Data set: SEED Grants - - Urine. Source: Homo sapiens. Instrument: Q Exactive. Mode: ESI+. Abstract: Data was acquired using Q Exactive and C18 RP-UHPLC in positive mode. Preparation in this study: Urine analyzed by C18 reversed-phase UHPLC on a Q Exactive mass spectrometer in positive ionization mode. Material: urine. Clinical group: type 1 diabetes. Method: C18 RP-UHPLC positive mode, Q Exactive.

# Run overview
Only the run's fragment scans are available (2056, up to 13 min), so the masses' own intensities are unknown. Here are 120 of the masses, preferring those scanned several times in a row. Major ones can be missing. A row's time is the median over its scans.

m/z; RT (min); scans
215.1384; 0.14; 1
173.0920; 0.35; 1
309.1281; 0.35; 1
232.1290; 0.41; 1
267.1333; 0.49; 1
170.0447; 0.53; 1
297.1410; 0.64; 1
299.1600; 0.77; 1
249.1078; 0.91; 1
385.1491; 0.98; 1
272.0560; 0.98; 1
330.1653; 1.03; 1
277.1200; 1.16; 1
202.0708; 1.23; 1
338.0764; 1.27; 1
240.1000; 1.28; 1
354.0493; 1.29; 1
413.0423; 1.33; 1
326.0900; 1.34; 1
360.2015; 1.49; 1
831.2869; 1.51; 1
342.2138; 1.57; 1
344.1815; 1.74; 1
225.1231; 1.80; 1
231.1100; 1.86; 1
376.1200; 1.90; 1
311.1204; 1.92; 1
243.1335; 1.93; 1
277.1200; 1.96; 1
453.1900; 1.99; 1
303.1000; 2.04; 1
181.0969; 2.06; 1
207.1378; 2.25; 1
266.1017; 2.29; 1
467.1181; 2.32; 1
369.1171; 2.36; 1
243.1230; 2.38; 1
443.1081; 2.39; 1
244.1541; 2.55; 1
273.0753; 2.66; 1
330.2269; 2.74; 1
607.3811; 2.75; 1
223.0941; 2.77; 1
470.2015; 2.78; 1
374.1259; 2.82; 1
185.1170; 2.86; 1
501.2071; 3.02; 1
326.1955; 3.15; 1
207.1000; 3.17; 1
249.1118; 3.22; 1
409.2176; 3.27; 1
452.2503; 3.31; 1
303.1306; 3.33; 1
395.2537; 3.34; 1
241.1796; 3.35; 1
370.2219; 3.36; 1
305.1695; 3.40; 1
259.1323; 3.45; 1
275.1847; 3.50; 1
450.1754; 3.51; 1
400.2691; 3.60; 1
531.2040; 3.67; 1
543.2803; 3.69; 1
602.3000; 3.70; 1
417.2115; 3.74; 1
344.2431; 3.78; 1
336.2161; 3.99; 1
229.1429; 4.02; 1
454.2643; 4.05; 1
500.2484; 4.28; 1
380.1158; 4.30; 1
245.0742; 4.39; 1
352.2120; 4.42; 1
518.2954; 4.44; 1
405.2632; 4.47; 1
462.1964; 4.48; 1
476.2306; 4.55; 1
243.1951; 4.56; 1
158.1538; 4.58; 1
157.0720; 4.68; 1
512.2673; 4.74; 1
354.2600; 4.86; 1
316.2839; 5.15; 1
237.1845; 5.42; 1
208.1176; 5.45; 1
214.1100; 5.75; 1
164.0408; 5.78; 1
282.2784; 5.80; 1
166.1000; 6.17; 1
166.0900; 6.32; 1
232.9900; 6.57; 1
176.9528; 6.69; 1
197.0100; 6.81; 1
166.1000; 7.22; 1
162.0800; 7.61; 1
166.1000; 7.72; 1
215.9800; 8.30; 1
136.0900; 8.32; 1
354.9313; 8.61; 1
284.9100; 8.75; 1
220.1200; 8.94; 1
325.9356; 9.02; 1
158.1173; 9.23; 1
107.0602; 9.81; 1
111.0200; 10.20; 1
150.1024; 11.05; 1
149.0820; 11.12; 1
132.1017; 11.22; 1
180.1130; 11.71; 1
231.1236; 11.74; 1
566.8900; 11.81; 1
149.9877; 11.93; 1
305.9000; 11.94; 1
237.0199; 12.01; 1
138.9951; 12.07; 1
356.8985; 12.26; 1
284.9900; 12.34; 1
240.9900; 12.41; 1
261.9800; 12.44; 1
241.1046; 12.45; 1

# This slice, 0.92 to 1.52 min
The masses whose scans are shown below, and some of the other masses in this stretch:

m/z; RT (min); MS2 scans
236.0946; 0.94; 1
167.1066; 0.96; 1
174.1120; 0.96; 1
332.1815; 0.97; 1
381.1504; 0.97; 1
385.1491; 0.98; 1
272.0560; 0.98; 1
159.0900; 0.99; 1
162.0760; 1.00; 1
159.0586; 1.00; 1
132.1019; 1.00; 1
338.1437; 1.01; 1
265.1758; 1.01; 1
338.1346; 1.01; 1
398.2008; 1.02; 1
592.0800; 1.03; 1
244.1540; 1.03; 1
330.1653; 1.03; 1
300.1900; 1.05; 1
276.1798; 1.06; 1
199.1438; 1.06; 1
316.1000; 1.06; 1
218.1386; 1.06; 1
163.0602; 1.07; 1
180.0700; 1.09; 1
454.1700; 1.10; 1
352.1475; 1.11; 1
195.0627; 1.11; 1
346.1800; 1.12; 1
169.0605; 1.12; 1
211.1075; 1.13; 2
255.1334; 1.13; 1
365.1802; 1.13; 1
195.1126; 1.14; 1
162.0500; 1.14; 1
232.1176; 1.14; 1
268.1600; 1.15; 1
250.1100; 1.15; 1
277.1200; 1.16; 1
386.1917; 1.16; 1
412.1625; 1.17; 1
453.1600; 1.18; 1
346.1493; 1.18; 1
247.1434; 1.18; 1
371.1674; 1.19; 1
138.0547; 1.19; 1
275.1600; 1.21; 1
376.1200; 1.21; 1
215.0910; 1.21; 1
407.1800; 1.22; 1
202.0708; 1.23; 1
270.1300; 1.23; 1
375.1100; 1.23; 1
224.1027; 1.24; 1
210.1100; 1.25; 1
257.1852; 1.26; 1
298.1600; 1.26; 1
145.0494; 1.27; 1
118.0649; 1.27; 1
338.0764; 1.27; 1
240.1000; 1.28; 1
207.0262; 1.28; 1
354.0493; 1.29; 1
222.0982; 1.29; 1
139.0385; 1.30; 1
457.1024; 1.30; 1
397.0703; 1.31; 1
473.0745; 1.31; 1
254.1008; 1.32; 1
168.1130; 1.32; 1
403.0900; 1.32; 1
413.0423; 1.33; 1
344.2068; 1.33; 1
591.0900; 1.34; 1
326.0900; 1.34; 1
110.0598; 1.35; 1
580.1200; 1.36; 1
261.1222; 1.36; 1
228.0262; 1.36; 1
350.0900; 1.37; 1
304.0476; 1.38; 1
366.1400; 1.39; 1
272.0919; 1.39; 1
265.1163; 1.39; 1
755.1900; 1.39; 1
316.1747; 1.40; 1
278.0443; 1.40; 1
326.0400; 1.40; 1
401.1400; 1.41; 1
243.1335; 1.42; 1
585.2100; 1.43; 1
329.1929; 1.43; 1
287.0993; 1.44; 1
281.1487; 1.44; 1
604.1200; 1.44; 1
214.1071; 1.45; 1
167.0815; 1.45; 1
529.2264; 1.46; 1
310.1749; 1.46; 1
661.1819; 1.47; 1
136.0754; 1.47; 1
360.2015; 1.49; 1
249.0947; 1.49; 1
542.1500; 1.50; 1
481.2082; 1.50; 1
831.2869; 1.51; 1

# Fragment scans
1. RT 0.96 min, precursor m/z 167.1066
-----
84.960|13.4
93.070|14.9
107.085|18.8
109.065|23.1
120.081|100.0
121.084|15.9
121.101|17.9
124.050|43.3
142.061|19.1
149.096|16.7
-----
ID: Neutral losses: H2O to 149.096, CH2O2 to 121.101, C2H4O2 to 107.085. Small ions: 149.096 C10H13O+, 124.050 C5H6N3O+, 121.101 C9H13+, 120.081 C8H10N+, 109.065 C7H9O+, 107.085 C8H11+, 93.070 C7H9+. No confident formula. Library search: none.

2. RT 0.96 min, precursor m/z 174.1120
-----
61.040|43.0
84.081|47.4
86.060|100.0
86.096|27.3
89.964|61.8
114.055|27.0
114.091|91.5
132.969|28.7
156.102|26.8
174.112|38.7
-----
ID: Ion C8H16NO3+, likely [M+H]+ of C8H15NO3; structure open. Estimated probability 0.96.
Peak assignments: 84.081: C5H10N+; 86.060: C4H8NO+; 86.096: C5H12N+; 114.055: C5H8NO2+; 114.091: C6H12NO+; 156.102: C8H14NO2+; 174.112: precursor

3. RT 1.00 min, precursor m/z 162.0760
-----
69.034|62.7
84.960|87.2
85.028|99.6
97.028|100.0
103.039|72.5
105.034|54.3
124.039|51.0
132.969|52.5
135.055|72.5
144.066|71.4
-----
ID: The ion is C6H12NO4+. Estimated probability 0.99.
Peak assignments: 69.034: C4H5O+; 85.028: C4H5O2+; 97.028: C5H5O2+; 103.039: C4H7O3+; 144.066: C6H10NO3+

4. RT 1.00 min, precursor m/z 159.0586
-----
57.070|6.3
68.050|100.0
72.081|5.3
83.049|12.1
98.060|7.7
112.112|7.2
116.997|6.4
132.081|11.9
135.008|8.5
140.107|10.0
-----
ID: Small ions: 98.060 C5H8NO+, 83.049 C5H7O+, 72.081 C4H10N+, 68.050 C4H6N+, 57.070 C4H9+. Tentative formulas, best first: C6H11N2OS+, score 0.24. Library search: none.

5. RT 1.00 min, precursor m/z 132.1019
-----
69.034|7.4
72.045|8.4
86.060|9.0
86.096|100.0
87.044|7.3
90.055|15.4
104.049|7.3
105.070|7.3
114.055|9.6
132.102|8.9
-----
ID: Ion C6H14NO2+, likely [M+H]+ of C6H13NO2; structure open. Estimated probability 0.81.
Peak assignments: 69.034: C4H5O+; 72.045: C3H6NO+; 86.060: C4H8NO+; 86.096: C5H12N+; 87.044: C4H7O2+; 90.055: C3H8NO2+; 132.102: precursor

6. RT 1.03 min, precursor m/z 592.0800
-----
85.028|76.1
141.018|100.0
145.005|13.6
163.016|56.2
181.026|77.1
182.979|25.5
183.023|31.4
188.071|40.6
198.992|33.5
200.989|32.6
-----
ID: Small ions: 141.018 C6H5O4+, 85.028 C4H5O2+. No confident formula. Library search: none.

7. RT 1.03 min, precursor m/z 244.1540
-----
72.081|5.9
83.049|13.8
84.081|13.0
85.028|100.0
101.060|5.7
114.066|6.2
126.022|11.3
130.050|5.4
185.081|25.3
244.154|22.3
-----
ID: Lipid: CAR 5:1 (C12H21NO4, [M+H]+).
Peak assignments: 72.081: C4H10N+; 83.049: C5H7O+; 84.081: C5H10N+; 85.028: C4H5O2+; 101.060: C5H9O2+; 130.050: C5H8NO3+; 185.081: C9H13O4+; 244.154: precursor

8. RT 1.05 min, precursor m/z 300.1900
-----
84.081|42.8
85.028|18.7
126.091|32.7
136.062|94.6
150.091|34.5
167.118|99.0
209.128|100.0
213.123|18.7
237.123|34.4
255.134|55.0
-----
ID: Small ions: 167.118 C9H15N2O+, 150.091 C9H12NO+, 136.062 C5H6N5+, 126.091 C7H12NO+, 85.028 C4H5O2+, 84.081 C5H10N+. No confident formula. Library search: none.

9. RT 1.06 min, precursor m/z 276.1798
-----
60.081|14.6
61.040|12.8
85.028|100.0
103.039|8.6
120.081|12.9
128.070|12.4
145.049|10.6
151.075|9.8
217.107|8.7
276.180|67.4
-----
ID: CAR 6:0;O, C13H25NO5, [M+H]+; acylcarnitine by its class-specific fragments.
Peak assignments: 60.081: C3H10N+; 85.028: C4H5O2+; 103.039: C4H7O3+; 120.081: C8H10N+; 128.070: C6H10NO2+; 145.049: C6H9O4+; 151.075: C9H11O2+; 217.107: C10H17O5+; 276.180: precursor

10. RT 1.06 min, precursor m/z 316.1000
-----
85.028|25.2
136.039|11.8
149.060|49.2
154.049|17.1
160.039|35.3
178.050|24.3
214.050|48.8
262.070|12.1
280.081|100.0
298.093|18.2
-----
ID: Small ions: 85.028 C4H5O2+. No confident formula. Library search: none.

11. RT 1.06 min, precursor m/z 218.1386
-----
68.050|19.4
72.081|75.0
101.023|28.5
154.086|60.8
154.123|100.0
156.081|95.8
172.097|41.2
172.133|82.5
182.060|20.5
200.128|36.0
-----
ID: The ion is C10H20NO4+. Estimated probability 1.00. Class: Carboxylic acids and derivatives.
Peak assignments: 68.050: C4H6N+; 72.081: C4H10N+; 101.023: C4H5O3+; 154.086: C8H12NO2+; 154.123: C9H16NO+; 172.097: C8H14NO3+; 172.133: C9H18NO2+; 200.128: C10H18NO3+

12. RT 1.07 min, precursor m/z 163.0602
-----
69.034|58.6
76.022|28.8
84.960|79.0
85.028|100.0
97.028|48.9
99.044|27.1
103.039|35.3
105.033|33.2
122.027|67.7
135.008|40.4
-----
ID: Neutral losses: C2H4O2 to 103.039, CH2O2 + H2O to 99.044. Small ions: 103.039 C4H7O3+, 99.044 C5H7O2+, 97.028 C5H5O2+, 85.028 C4H5O2+, 69.034 C4H5O+. No confident formula. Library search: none.

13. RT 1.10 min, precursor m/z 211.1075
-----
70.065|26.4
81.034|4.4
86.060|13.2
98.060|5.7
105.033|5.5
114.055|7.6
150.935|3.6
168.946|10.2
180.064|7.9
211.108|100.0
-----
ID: Ion C10H15N2O3+, likely [M+H]+ of C10H14N2O3; structure open. Estimated probability 0.98. Class: Carboxylic acids and derivatives.
Chance of each structure for C10H14N2O3 [M+H]+: Cyclic-Pro-hyp, O=C1C2CC(O)CN2C(=O)C2CCCN12 26%; other 74%
Peak assignments: 70.065: C4H8N+; 81.034: C5H5O+; 86.060: C4H8NO+; 98.060: C5H8NO+; 105.033: C7H5O+; 114.055: C5H8NO2+; 211.108: precursor

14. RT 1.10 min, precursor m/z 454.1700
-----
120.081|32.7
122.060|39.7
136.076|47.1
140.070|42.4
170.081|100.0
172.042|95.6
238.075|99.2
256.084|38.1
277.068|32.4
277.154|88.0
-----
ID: Small ions: 170.081 C8H12NO3+, 136.076 C8H10NO+, 122.060 C7H8NO+, 120.081 C8H10N+. No confident formula. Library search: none.

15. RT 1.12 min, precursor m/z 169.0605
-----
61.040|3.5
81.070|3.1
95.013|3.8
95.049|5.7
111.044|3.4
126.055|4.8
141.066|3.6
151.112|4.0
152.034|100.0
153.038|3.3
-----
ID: Ion C7H9N2O3+, likely [M+H]+ of C7H8N2O3; structure open. Estimated probability 0.81.
Peak assignments: 95.049: C6H7O+; 126.055: C6H8NO2+; 152.034: C7H6NO3+

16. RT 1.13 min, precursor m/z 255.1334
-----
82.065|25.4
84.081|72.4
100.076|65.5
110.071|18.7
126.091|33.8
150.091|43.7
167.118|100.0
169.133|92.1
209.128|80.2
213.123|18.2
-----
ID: Ion C12H19N2O4+, likely [M+H]+ of C12H18N2O4; structure open. Estimated probability 0.80. Class: Carboxylic acids and derivatives.
Chance of each structure for C12H18N2O4 [M+H]+: CC#CC(=O)NCCCCC(NC(C)=O)C(=O)O (in silico) 10%; 2-acetamido-6-(5-oxo-2H-pyrrol-1-yl)hexanoic acid, CC(=O)NC(CCCCN1CC=CC1=O)C(=O)O 7%; other 83%
Peak assignments: 82.065: C5H8N+; 84.081: C5H10N+; 100.076: C5H10NO+; 126.091: C7H12NO+; 150.091: C9H12NO+; 167.118: C9H15N2O+; 169.133: C9H17N2O+; 209.128: C11H17N2O2+; 213.123: C10H17N2O3+

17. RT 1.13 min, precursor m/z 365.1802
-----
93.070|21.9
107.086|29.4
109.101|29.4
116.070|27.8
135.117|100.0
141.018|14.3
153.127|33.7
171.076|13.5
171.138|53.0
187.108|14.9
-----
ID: Small ions: 171.138 C10H19O2+, 171.076 C7H11N2O3+, 153.127 C10H17O+, 135.117 C10H15+, 116.070 C5H10NO2+, 109.101 C8H13+, 107.086 C8H11+, 93.070 C7H9+. No confident formula. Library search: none.

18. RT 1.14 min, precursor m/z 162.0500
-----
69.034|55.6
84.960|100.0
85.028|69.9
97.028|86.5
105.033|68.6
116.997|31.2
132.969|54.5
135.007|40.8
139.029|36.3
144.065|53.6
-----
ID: No confident formula. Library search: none.

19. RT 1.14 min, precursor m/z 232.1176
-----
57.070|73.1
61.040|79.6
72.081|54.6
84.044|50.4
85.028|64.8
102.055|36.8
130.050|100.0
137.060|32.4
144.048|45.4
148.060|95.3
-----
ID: Ion C10H18NO5+, likely [M+H]+ of C10H17NO5; structure open. Estimated probability 0.98. Class: Carboxylic acids and derivatives.
Chance of each structure for C10H17NO5 [M+H]+: CC(C)CC(=O)NC(CCC(=O)O)C(=O)O 19%; 2-(2-methylbutanoylamino)pentanedioic acid, CCC(C)C(=O)NC(CCC(=O)O)C(=O)O 10%; other 71%
Peak assignments: 57.070: C4H9+; 72.081: C4H10N+; 84.044: C4H6NO+; 85.028: C4H5O2+; 102.055: C4H8NO2+; 130.050: C5H8NO3+; 137.060: C8H9O2+; 148.060: C5H10NO4+

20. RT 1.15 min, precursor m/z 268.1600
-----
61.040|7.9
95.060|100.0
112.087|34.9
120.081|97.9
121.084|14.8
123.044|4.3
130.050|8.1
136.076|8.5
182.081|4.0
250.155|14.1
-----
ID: Small ions: 112.087 C5H10N3+, 95.060 C5H7N2+. No confident formula. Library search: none.

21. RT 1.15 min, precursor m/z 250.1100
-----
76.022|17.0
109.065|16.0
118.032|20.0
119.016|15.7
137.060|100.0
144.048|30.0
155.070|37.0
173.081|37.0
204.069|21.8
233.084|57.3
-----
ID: Ion formula probably C10H20NO4S+. Estimated probability 0.81.
Peak assignments: 76.022: C2H6NS+; 109.065: C7H9O+; 118.032: C4H8NOS+; 119.016: C4H7O2S+; 137.060: C8H9O2+; 144.048: C6H10NOS+; 155.070: C8H11O3+; 173.081: C8H13O4+; 204.069: C8H14NO3S+; 233.084: C10H17O4S+

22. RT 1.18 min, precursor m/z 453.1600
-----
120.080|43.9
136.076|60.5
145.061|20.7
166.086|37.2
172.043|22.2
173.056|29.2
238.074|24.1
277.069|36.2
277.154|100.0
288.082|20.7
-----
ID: Ion formula probably C19H25N4O9+. A better scan would help confirm this. Estimated probability 0.66.
Peak assignments: 120.080: C8H10N+; 136.076: C8H10NO+; 145.061: C5H9N2O3+; 166.086: C9H12NO2+; 173.056: C6H9N2O4+; 238.074: C14H10N2O2+•; 277.069: C12H11N3O5+•; 277.154: C15H21N2O3+; 288.082: C10H14N3O7+

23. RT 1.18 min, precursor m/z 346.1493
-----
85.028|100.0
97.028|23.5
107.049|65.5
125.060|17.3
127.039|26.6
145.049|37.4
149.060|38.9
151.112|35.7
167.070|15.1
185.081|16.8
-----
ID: The ion is C15H24NO8+. Estimated probability 0.98.
Peak assignments: 85.028: C4H5O2+; 97.028: C5H5O2+; 107.049: C7H7O+; 125.060: C7H9O2+; 127.039: C6H7O3+; 145.049: C6H9O4+; 149.060: C9H9O2+; 151.112: C10H15O+; 167.070: C9H11O3+; 185.081: C9H13O4+

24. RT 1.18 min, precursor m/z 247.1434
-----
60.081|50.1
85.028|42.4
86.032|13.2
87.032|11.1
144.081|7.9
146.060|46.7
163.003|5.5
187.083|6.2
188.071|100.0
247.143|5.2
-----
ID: Tentative: Hypaphorine (C14H18N2O2, [M+H]+), C[N+](C)(C)C(Cc1c[nH]c2ccccc12)C(=O)[O-], or a close isomer. Class: Organic acids and derivatives / Carboxylic acids and derivatives.
Peak assignments: 60.081: C3H10N+; 144.081: C10H10N+; 146.060: C9H8NO+; 188.071: C11H10NO2+; 247.143: precursor

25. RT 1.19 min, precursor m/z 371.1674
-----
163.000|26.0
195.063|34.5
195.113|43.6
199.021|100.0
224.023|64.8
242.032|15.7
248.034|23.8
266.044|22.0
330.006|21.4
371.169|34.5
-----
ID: Ion formula probably C16H28NaO8+.

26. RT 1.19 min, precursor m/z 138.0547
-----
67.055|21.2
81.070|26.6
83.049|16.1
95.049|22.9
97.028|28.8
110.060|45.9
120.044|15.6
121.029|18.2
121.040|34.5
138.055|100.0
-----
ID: The ion is C7H8NO2+. Estimated probability 0.98.
Peak assignments: 67.055: C5H7+; 83.049: C5H7O+; 95.049: C6H7O+; 97.028: C5H5O2+; 110.060: C6H8NO+; 120.044: C7H6NO+; 121.029: C7H5O2+; 138.055: precursor

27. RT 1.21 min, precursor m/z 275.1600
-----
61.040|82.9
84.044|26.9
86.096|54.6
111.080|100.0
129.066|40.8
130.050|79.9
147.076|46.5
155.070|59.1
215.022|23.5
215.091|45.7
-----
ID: Ion C12H23N2O5+, likely [M+H]+ of C12H22N2O5; structure open. Estimated probability 0.97. Class: Carboxylic acids and derivatives.
Chance of each structure for C12H22N2O5 [M+H]+: N(2)-(3-hydroxy-3-methylhexanoyl)-glutamine, CCCC(C)(O)CC(=O)NC(CCC(N)=O)C(=O)O 6%; 5-amino-2-(3-hydroxyheptanoylamino)-5-oxopentanoic acid, CCCCC(O)CC(=O)NC(CCC(N)=O)C(=O)O (in silico) 4%; other 90%
Peak assignments: 84.044: C4H6NO+; 86.096: C5H12N+; 111.080: C7H11O+; 129.066: C5H9N2O2+; 130.050: C5H8NO3+; 147.076: C5H11N2O3+; 155.070: C8H11O3+; 215.091: C10H15O5+

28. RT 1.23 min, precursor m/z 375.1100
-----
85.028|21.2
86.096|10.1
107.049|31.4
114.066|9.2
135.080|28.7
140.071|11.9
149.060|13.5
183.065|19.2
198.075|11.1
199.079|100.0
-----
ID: Neutral losses: C6H8O6 to 199.079. Small ions: 140.071 C7H10NO2+, 135.080 C9H11O+, 114.066 C4H8N3O+, 107.049 C7H7O+, 86.096 C5H12N+, 85.028 C4H5O2+. No confident formula. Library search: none.

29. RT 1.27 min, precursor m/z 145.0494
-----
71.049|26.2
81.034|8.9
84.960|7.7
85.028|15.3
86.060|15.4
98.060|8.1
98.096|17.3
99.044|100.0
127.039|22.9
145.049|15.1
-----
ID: The ion is C6H9O4+. Estimated probability 1.00.
Peak assignments: 71.049: C4H7O+; 81.034: C5H5O+; 85.028: C4H5O2+; 99.044: C5H7O2+; 127.039: C6H7O3+; 145.049: precursor

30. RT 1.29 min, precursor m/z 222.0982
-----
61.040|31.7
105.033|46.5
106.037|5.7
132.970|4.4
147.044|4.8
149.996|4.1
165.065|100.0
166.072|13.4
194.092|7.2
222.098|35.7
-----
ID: The ion is C9H12N5O2+. Estimated probability 0.93. Class: Pteridines and derivatives.
Peak assignments: 165.065: C6H7N5O+•; 166.072: C6H8N5O+; 222.098: precursor

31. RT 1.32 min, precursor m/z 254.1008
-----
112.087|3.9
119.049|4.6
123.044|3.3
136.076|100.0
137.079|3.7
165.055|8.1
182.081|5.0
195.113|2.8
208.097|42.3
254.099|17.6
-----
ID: Formula C12H15NO5, ion [M+H]+. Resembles 3-hydroxypropionyl tyrosine (O=C(CCO)NC(Cc1ccc(O)cc1)C(=O)O) but not peak for peak; possibly an isomer.
Peak assignments: 119.049: C8H7O+; 123.044: C7H7O2+; 136.076: C8H10NO+; 165.055: C9H9O3+; 182.081: C9H12NO3+; 208.097: C11H14NO3+; 254.099: precursor

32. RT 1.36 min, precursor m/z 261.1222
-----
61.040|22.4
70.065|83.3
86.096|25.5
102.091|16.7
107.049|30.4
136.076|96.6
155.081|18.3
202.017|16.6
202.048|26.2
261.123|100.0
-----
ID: Formula C14H16N2O3, ion [M+H]+. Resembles cyclo(tyrosyl-prolyl) (O=C1C(Cc2ccc(O)cc2)N=C(O)C2CCCN12) but not peak for peak; possibly an isomer. Belongs to Organic acids and derivatives / Carboxylic acids and derivatives.
Peak assignments: 70.065: C4H8N+; 107.049: C7H7O+; 136.076: C8H10NO+; 155.081: C7H11N2O2+; 261.123: precursor

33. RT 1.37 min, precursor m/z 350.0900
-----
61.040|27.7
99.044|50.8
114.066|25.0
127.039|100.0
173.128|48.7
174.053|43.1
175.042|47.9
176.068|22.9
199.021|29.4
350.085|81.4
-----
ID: Small ions: 127.039 C6H7O3+, 114.066 C4H8N3O+, 99.044 C5H7O2+. No confident formula. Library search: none.

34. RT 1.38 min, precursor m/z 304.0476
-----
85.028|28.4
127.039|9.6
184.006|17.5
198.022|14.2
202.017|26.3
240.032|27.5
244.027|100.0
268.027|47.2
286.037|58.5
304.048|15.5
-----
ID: Ion C11H14NO7S+, likely [M+H]+ of C11H13NO7S; structure open. Estimated probability 0.75.
Peak assignments: 85.028: C4H5O2+; 127.039: C6H7O3+; 184.006: C7H6NO3S+; 198.022: C8H8NO3S+; 202.017: C7H8NO4S+; 240.032: C10H10NO4S+; 244.027: C9H10NO5S+; 268.027: C11H10NO5S+; 286.037: C11H12NO6S+; 304.048: precursor

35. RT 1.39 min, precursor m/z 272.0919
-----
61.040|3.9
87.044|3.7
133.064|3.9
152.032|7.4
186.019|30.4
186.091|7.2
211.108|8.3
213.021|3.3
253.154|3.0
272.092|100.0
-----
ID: Ion C10H19NNaO4S+, likely [M+Na]+ of C10H19NO4S; structure open. Estimated probability 0.90. Class: Carboxylic acids and derivatives.
Chance of each structure for C10H19NO4S [M+Na]+: N-acetylfelinine*, CC(=O)NC(CSC(C)(C)CCO)C(=O)O 35%; CCCCC(O)SCC(NC(C)=O)C(=O)O (in silico) 4%; other 61%
Peak assignments: 87.044: C4H7O2+; 133.064: C9H9O+; 152.032: C5H7NNaO3+; 186.019: C5H9NNaO3S+; 186.091: C7H17NNaOS+; 272.092: precursor

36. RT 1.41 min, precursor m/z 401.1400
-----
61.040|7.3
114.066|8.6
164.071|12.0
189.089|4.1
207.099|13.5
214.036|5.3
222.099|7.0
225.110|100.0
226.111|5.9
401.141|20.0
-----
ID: Ion C16H26NaO10+, likely [M+Na]+ of C16H26O10; structure open. Estimated probability 0.93.
Peak assignments: 189.089: C10H14NaO2+; 207.099: C10H16NaO3+; 225.110: C10H18NaO4+; 401.141: precursor

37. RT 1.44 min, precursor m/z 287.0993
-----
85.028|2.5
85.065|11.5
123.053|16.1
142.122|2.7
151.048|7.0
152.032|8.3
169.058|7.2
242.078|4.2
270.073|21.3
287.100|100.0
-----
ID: [M+Na]+ of C13H16N2O4: Phenylacetylglutamine, NC(=O)CCC(NC(=O)Cc1ccccc1)C(=O)O. Estimated probability 0.93. Class: Carboxylic acids and derivatives.
Chance of each structure for C13H16N2O4 [M+Na]+: Phenylacetylglutamine, NC(=O)CCC(NC(=O)Cc1ccccc1)C(=O)O 93%; other 7%
Peak assignments: 85.028: C4H5O2+; 85.065: C5H9O+; 123.053: C4H8N2NaO+; 151.048: C5H8N2NaO2+; 152.032: C5H7NNaO3+; 169.058: C5H10N2NaO3+; 242.078: C12H13NNaO3+; 270.073: C13H13NNaO4+; 287.100: precursor

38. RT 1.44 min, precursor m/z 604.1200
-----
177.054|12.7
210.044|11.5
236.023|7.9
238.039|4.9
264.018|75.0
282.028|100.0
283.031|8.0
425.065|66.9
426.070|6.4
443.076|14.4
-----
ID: Tentative formulas, best first: C32H23NNaO10+, score 0.11. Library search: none.

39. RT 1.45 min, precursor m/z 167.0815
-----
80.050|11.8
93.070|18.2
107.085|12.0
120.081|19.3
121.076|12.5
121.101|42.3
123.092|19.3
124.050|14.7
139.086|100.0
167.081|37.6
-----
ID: Ion C8H11N2O2+, likely [M+H]+ of C8H10N2O2; structure open. Estimated probability 0.94.
Peak assignments: 80.050: C5H6N+; 93.070: C7H9+; 121.076: C7H9N2+; 123.092: C7H11N2+; 139.086: C7H11N2O+; 167.081: precursor

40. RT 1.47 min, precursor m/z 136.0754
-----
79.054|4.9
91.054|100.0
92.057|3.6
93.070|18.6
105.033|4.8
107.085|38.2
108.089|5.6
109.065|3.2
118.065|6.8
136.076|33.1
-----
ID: The ion is C8H10NO+. Estimated probability 1.00.
Peak assignments: 79.054: C6H7+; 91.054: C7H7+; 93.070: C7H9+; 105.033: C7H5O+; 118.065: C8H8N+; 136.076: precursor

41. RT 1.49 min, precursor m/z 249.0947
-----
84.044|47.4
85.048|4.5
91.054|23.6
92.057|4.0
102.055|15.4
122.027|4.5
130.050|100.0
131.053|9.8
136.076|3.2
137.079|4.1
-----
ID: Ion formula probably C13H14NO4+. The selected precursor is its M+1 isotope peak. Estimated probability 0.57.

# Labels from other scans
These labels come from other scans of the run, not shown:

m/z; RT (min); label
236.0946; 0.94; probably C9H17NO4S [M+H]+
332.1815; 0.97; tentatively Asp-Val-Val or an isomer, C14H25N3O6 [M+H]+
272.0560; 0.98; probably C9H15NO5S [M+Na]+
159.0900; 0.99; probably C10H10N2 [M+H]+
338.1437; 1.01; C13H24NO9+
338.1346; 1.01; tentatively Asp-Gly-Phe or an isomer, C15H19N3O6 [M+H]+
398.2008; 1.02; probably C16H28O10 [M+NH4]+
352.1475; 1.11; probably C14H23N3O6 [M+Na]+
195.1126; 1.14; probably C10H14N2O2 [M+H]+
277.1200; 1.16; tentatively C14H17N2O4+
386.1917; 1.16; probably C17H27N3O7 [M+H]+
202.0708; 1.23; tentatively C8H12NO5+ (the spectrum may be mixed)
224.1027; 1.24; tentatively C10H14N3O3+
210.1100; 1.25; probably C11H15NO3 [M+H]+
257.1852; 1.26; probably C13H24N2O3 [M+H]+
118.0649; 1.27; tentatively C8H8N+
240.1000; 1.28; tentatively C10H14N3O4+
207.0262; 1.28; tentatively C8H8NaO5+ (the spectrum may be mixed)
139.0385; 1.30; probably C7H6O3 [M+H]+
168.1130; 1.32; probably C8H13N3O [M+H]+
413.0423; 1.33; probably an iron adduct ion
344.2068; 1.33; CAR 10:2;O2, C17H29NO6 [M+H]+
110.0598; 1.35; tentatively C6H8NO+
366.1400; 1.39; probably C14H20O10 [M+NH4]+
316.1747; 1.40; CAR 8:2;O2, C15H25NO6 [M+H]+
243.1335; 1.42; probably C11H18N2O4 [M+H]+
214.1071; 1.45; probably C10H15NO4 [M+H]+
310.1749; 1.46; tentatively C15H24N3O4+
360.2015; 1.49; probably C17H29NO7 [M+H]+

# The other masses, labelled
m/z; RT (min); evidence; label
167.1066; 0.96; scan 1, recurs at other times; no label (perhaps background, or a peak's tail)
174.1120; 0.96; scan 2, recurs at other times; probably C8H15NO3 [M+H]+ (perhaps background, or a peak's tail)
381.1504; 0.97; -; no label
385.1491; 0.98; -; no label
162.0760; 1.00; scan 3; C6H12NO4+
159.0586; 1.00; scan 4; no label
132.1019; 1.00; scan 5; probably C6H13NO2 [M+H]+
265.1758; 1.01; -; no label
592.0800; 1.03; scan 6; no label
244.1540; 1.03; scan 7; CAR 5:1, C12H21NO4 [M+H]+
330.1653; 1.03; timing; probably [M+H]+ of the molecule that gives 352.1475 (C14H23N3O6)
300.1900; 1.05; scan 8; no label
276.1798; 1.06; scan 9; CAR 6:0;O, C13H25NO5 [M+H]+
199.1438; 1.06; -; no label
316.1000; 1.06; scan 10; no label
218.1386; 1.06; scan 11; C10H20NO4+
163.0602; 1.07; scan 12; no label
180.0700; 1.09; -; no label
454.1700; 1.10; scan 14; no label
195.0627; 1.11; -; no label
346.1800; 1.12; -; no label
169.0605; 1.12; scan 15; probably C7H8N2O3 [M+H]+
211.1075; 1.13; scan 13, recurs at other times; probably C10H14N2O3 [M+H]+ (perhaps background, or a peak's tail)
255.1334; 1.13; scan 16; probably C12H18N2O4 [M+H]+
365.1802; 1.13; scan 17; no label
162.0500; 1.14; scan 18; no label
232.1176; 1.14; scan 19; probably C10H17NO5 [M+H]+
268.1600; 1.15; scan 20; no label
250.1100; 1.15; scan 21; tentatively C10H20NO4S+
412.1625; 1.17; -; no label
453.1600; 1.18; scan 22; tentatively C19H25N4O9+
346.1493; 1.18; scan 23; C15H24NO8+
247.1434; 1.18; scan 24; tentatively Hypaphorine or an isomer, C14H18N2O2 [M+H]+
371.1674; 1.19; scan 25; tentatively C16H28NaO8+
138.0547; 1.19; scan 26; C7H8NO2+
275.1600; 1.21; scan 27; probably C12H22N2O5 [M+H]+
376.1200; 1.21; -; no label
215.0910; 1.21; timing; probably [M+H-NH3]+ of the molecule that gives 232.1176 (C10H17NO5)
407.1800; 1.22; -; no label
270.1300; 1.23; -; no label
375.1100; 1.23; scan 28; no label
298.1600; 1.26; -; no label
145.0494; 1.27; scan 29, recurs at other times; C6H9O4+ (perhaps background, or a peak's tail)
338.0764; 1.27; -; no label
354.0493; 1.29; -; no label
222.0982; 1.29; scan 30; C9H12N5O2+
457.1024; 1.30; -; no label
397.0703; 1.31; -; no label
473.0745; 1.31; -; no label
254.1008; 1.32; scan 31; tentatively 3-hydroxypropionyl tyrosine or an isomer, C12H15NO5 [M+H]+
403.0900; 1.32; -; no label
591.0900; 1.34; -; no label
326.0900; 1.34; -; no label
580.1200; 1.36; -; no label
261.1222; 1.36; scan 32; tentatively cyclo(tyrosyl-prolyl) or an isomer, C14H16N2O3 [M+H]+
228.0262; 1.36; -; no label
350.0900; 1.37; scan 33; no label
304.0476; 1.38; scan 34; probably C11H13NO7S [M+H]+
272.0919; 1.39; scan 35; probably C10H19NO4S [M+Na]+
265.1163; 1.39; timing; probably [M+Na]+ of the molecule that gives 243.1335 (C11H18N2O4)
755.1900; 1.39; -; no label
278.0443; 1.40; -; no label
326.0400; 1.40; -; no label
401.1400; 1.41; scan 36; probably C16H26O10 [M+Na]+
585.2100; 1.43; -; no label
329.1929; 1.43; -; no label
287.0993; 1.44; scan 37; Phenylacetylglutamine, C13H16N2O4 [M+Na]+
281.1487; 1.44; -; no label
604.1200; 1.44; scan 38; no label
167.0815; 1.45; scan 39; probably C8H10N2O2 [M+H]+
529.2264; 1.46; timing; probably [2M+H]+ of the molecule that gives 287.0993 (Phenylacetylglutamine)
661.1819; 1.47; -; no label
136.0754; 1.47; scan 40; C8H10NO+
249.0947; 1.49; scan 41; perhaps an isotope peak of C13H14NO4+
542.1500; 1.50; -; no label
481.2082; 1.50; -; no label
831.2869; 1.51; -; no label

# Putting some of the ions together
- At 1.11 min, 2 masses probably come from one molecule, C14H23N3O6: 352.1475 [M+Na]+ and 330.1653 [M+H]+.
- At 1.14 min, 2 masses probably come from one molecule, C10H17NO5: 232.1176 [M+H]+ and 215.0910 [M+H-NH3]+.
- At 1.42 min, 2 masses probably come from one molecule, C11H18N2O4: 243.1335 [M+H]+ and 265.1163 [M+Na]+.
- At 1.44 min, 2 masses probably come from one molecule, Phenylacetylglutamine (C13H16N2O4): 287.0993 [M+Na]+ and 529.2264 [2M+H]+.